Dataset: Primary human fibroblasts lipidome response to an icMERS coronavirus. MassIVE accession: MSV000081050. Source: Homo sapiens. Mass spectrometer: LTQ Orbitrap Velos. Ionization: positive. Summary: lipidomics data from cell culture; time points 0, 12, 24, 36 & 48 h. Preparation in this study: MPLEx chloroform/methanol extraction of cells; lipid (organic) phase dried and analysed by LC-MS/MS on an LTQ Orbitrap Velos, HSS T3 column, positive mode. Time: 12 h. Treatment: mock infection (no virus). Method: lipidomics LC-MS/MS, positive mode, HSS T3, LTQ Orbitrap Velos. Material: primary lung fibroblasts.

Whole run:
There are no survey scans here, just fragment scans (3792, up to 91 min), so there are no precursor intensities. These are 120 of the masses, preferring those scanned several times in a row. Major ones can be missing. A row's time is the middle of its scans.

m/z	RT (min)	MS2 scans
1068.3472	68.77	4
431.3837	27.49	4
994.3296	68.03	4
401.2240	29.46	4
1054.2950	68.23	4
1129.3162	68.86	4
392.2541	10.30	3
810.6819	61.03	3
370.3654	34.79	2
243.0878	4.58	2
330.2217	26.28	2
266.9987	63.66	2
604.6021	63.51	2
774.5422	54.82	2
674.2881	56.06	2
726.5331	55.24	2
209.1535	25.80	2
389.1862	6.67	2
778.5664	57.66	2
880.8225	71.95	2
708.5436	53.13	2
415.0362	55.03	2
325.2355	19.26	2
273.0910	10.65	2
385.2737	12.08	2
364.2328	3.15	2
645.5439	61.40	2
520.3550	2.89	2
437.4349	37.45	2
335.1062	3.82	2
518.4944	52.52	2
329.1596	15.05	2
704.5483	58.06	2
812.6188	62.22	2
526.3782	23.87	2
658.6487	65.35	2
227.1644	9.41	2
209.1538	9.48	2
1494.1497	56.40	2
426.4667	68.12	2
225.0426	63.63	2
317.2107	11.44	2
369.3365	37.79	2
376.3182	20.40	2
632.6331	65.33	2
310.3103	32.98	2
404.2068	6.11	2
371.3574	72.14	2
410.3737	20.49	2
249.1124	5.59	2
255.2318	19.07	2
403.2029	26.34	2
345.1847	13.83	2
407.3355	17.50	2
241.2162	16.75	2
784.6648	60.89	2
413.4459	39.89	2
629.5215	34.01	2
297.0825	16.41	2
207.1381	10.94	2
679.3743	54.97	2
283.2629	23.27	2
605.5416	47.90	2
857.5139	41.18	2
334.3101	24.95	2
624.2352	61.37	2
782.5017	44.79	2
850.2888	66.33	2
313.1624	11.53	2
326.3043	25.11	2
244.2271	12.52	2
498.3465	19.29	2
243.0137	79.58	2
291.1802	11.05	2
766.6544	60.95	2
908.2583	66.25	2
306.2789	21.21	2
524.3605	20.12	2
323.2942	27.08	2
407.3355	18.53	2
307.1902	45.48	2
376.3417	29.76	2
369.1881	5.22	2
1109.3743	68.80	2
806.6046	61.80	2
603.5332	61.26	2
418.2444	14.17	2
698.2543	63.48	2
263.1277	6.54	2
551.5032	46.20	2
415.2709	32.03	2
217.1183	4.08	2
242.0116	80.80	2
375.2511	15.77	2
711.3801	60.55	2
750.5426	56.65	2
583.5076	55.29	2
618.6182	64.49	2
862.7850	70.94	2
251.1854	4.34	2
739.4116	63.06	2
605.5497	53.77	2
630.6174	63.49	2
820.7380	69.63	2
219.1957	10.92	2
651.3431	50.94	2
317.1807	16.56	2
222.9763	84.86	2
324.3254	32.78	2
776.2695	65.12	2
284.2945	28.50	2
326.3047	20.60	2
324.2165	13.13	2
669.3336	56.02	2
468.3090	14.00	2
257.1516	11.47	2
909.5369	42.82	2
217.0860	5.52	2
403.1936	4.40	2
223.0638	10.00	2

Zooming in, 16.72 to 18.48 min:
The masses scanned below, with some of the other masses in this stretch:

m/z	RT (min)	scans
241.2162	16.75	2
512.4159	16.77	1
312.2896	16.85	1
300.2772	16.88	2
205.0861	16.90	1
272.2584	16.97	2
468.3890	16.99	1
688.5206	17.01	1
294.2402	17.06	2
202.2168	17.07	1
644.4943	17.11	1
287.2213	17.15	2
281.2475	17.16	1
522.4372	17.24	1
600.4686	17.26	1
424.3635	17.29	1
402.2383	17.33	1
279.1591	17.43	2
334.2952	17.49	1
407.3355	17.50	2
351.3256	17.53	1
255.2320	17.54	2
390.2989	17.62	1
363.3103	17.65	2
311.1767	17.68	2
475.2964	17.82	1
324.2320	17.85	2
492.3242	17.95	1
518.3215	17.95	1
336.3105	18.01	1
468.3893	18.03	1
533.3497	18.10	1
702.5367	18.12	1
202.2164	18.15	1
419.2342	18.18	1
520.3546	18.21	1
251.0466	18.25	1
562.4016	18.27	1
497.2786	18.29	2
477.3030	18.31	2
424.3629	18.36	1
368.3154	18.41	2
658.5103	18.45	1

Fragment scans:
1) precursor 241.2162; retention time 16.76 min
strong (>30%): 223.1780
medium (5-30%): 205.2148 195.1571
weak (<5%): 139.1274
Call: The ion is C15H29O2+. This scan alone may not settle the call. Much of the strong signal is not assigned to this ion.

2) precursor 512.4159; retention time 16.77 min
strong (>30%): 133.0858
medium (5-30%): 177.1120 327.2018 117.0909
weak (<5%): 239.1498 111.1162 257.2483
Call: Ion C26H58NO8+, likely [M+NH4]+ of C26H54O8; structure open.
Ranked candidates for C26H54O8 [M+NH4]+: Dodecylheptaglycol, CCCCCCCCCCCCOCCOCCOCCOCCOCCOCCOCCO: 25%; CCCCCCCCCCC(C)OCCOCCOCCOCCOCCOCCOCCO (in silico): 4%; CCCCCCCC(CCCC)OCCOCCOCCOCCOCCOCCOCCO: 4%; not listed: 67%
Assigned peaks: 117.0909 C6H13O2+; 133.0858 C6H13O3+; 177.1120 C8H17O4+; 327.2018 C14H31O8+

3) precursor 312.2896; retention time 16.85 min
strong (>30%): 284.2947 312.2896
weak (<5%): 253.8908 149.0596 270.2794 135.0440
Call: Ion C19H38NO2+, likely [M+H]+ of C19H37NO2; structure open.
Ranked candidates for C19H37NO2 [M+H]+: N-formyloctadecanamide, CCCCCCCCCCCCCCCCCC(=O)NC=O: 16%; not listed: 84%
Assigned peaks: 284.2947 C18H38NO+; 312.2896 precursor

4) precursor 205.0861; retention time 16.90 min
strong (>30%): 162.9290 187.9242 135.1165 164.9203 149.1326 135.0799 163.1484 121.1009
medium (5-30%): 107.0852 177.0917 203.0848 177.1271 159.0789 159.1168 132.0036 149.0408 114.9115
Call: Best ion formula, uncertain: C12H13O3+. This spectrum alone may not be enough to confirm it.

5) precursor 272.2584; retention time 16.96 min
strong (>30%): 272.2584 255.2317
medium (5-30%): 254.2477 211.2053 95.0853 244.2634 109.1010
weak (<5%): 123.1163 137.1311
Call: Ion C16H34NO2+, likely [M+H]+ of C16H33NO2; structure open. Likely class: Organonitrogen compounds.
Assigned peaks: 95.0853 C7H11+; 109.1010 C8H13+; 123.1163 C9H15+; 211.2053 C14H27O+; 244.2634 C15H34NO+; 254.2477 C16H32NO+; 255.2317 C16H31O2+; 272.2584 precursor

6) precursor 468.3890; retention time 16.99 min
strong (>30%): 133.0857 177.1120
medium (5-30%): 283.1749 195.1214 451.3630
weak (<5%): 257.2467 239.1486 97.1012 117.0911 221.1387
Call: Ion C24H54NO7+, likely [M+NH4]+ of C24H50O7; structure open.
Assigned peaks: 239.1486 C10H23O6+; 257.2467 C16H33O2+; 283.1749 C12H27O7+; 451.3630 C24H51O7+

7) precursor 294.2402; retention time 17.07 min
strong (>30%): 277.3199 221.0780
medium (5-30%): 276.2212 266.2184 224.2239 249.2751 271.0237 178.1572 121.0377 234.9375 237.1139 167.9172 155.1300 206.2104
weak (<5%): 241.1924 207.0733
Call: The ion is C16H33NNaO2+. Another ion of the same compound would help confirm this. Much of the strong signal is not assigned to this ion.

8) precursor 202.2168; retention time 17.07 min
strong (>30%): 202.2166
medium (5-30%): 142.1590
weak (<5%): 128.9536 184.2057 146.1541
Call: Ion C12H28NO+, likely [M+H]+ of C12H27NO; structure open.
Assigned peaks: 142.1590 C9H20N+; 146.1541 C8H20NO+; 184.2057 C12H26N+; 202.2166 precursor

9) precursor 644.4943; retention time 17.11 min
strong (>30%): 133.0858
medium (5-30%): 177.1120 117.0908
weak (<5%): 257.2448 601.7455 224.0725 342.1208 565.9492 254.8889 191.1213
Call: Tentatively CCCCCCCCCCCCOCCOCCOCCOCCOCCOCCOCCOCCOCCOCCO or a related isomer (C32H66O11, [M+NH4]+).
Assigned peaks: 117.0908 C6H13O2+; 133.0858 C6H13O3+; 177.1120 C8H17O4+

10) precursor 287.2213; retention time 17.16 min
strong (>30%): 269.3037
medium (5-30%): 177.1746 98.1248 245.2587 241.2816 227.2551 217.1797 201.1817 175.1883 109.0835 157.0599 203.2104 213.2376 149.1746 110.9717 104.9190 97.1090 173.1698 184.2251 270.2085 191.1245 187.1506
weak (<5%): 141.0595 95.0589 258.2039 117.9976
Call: Best ion formula, uncertain: C16H31O4+. Much of the strong signal is not assigned to this ion.

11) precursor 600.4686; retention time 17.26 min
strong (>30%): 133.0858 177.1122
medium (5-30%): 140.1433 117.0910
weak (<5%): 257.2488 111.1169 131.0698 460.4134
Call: Likely Polidocanol, CCCCCCCCCCCCOCCOCCOCCOCCOCCOCCOCCOCCOCCO or a close isomer (C30H62O10, [M+NH4]+). Likely class: Organooxygen compounds.
Assigned peaks: 117.0910 C6H13O2+; 133.0858 C6H13O3+; 177.1122 C8H17O4+

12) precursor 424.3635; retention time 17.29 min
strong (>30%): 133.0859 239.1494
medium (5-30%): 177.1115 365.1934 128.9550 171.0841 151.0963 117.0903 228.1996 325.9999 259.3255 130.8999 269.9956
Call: Likely Laureth-5, CCCCCCCCCCCCOCCOCCOCCOCCOCCO or a close isomer (C22H46O6, [M+NH4]+). Likely class: Organooxygen compounds.
Ranked candidates for C22H46O6 [M+NH4]+: Laureth-5, CCCCCCCCCCCCOCCOCCOCCOCCOCCO: 39%; not listed: 61%
Assigned peaks: 117.0903 C6H13O2+; 151.0963 C6H15O4+; 239.1494 C10H23O6+

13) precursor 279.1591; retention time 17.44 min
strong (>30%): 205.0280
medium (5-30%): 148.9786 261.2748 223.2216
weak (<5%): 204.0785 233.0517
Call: The ion is C16H23O4+. This scan alone may not settle the call. Much of the strong signal is not assigned to this ion.

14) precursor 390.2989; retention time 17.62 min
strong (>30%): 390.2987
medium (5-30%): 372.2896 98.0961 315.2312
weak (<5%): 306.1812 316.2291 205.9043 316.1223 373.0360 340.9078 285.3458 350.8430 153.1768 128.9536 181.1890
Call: Ion C24H40NO3+, likely [M+H]+ of C24H39NO3; structure open.
Assigned peaks: 98.0961 C6H12N+; 315.2312 C21H31O2+; 372.2896 C24H38NO2+; 390.2987 precursor

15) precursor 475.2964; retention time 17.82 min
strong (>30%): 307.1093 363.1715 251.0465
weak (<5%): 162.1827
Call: Ion C28H44O4P+, likely [M+H]+ of C28H43O4P; structure open.
Ranked candidates for C28H43O4P [M+H]+: bis(2,4-ditert-butylphenyl) hydrogen phosphate, CC(C)(C)c1ccc(OP(=O)(O)Oc2ccc(C(C)(C)C)cc2C(C)(C)C)c(C(C)(C)C)c1: 21%; bis(4-tert-butylphenyl) 2-ethylhexyl phosphate, CCCCC(CC)COP(=O)(Oc1ccc(C(C)(C)C)cc1)Oc1ccc(C(C)(C)C)cc1: 10%; CC(C)(C)CC(C)(C)c1ccc(OP(=O)(O)Oc2ccc(C(C)(C)CC(C)(C)C)cc2)cc1: 5%; not listed: 64%
Assigned peaks: 251.0465 C12H12O4P+; 307.1093 C16H20O4P+; 363.1715 C20H28O4P+

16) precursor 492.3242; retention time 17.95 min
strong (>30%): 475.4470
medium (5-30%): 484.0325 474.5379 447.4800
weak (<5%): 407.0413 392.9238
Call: Best ion formula, uncertain: C28H47NO4P+. Another ion of the same compound would help confirm this. Much of the strong signal is not assigned to this ion.

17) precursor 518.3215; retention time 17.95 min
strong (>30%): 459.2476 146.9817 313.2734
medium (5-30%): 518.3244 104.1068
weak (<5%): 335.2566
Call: Ion C24H50NNaO7P+, likely [M+Na]+ of C24H50NO7P; structure open.
Assigned peaks: 104.1068 C5H14NO+; 146.9817 C2H5NaO4P+; 313.2734 C19H37O3+; 459.2476 C21H41NaO7P+; 518.3244 precursor

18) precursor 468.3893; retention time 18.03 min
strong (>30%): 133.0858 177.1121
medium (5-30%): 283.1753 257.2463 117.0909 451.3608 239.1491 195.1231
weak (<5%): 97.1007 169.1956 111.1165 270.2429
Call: Ion C24H54NO7+, likely [M+NH4]+ of C24H50O7; structure open. Likely class: Organooxygen compounds.
Assigned peaks: 117.0909 C6H13O2+; 195.1231 C8H19O5+; 239.1491 C10H23O6+; 257.2463 C16H33O2+; 283.1753 C12H27O7+; 451.3608 C24H51O7+

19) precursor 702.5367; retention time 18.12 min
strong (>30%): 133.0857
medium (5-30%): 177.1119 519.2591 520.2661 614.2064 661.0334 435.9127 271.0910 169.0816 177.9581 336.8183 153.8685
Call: Best ion formula, uncertain: C35H76NO12+.
Assigned peaks: 133.0857 C6H13O3+; 177.1119 C8H17O4+

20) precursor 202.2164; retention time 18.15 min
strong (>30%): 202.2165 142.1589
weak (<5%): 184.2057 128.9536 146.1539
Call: Ion C12H28NO+, likely [M+H]+ of C12H27NO; structure open.
Assigned peaks: 142.1589 C9H20N+; 184.2057 C12H26N+; 202.2165 precursor

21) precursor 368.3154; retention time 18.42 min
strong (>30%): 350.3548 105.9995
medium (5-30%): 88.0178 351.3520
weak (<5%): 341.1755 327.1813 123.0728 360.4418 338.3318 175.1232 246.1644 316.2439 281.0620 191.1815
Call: The ion is C22H42NO3+. This scan alone may not settle the call. Much of the strong signal is not assigned to this ion.

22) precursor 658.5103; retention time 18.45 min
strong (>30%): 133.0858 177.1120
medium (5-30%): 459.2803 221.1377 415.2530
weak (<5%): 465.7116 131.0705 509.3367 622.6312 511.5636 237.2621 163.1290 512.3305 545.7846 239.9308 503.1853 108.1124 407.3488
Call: Ion C33H72NO11+, likely [M+NH4]+ of C33H68O11; structure open.
Ranked candidates for C33H68O11 [M+NH4]+: CCCCCCCCCCCC(C)OCCOCCOCCOCCOCCOCCOCCOCCOCCOCCO: 13%; C13-Alcohol-10-ethoxylate, CCCCCCCCCCCCCOCCOCCOCCOCCOCCOCCOCCOCCOCCOCCO: 11%; not listed: 76%
Assigned peaks: 133.0858 C6H13O3+; 177.1120 C8H17O4+; 221.1377 C10H21O5+; 415.2530 C18H39O10+; 459.2803 C20H43O11+

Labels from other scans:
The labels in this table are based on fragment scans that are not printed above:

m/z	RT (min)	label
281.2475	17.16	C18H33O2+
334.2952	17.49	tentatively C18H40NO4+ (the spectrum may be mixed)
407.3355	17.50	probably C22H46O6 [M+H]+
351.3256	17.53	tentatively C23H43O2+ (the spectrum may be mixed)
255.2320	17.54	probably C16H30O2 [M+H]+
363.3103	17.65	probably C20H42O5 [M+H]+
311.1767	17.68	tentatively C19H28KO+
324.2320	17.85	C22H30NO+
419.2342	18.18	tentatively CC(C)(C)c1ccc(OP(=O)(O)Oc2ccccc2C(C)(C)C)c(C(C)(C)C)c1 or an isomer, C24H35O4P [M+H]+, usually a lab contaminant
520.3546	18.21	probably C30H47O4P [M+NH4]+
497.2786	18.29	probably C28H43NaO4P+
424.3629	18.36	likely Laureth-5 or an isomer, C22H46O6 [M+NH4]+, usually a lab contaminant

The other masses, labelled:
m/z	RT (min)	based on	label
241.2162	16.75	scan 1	probably C15H29O2+ (the spectrum may be mixed)
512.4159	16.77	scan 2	probably C26H54O8 [M+NH4]+
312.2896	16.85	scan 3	probably C19H37NO2 [M+H]+
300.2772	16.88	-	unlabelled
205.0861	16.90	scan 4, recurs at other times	tentatively C12H13O3+ (perhaps background, or a peak's tail)
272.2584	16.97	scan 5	probably C16H33NO2 [M+H]+
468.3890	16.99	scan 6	probably C24H50O7 [M+NH4]+
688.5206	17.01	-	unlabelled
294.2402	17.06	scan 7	probably C16H33NNaO2+ (the spectrum may be mixed)
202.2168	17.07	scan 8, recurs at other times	probably C12H27NO [M+H]+ (perhaps background, or a peak's tail)
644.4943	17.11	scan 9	tentatively CCCCCCCCCCCCOCCOCCOCCOCCOCCOCCOCCOCCOCCOCCO or an isomer, C32H66O11 [M+NH4]+, usually a lab contaminant
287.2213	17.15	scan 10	tentatively C16H31O4+ (the spectrum may be mixed)
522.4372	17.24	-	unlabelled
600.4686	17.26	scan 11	likely Polidocanol or an isomer, C30H62O10 [M+NH4]+, usually a lab contaminant
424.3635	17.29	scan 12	likely Laureth-5 or an isomer, C22H46O6 [M+NH4]+, usually a lab contaminant
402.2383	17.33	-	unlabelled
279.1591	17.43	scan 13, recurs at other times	probably C16H23O4+ (the spectrum may be mixed) (perhaps background, or a peak's tail)
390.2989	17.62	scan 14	probably C24H39NO3 [M+H]+
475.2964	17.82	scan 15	probably C28H43O4P [M+H]+
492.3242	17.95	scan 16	tentatively C28H47NO4P+ (the spectrum may be mixed)
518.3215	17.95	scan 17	probably C24H50NO7P [M+Na]+
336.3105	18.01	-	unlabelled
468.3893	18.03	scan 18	probably C24H50O7 [M+NH4]+
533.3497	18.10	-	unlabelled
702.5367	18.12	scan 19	tentatively C35H76NO12+
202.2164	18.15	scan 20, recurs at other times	probably C12H27NO [M+H]+ (perhaps background, or a peak's tail)
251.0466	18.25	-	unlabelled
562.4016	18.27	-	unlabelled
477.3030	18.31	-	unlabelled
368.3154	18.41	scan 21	probably C22H42NO3+ (the spectrum may be mixed)
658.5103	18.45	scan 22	probably C33H68O11 [M+NH4]+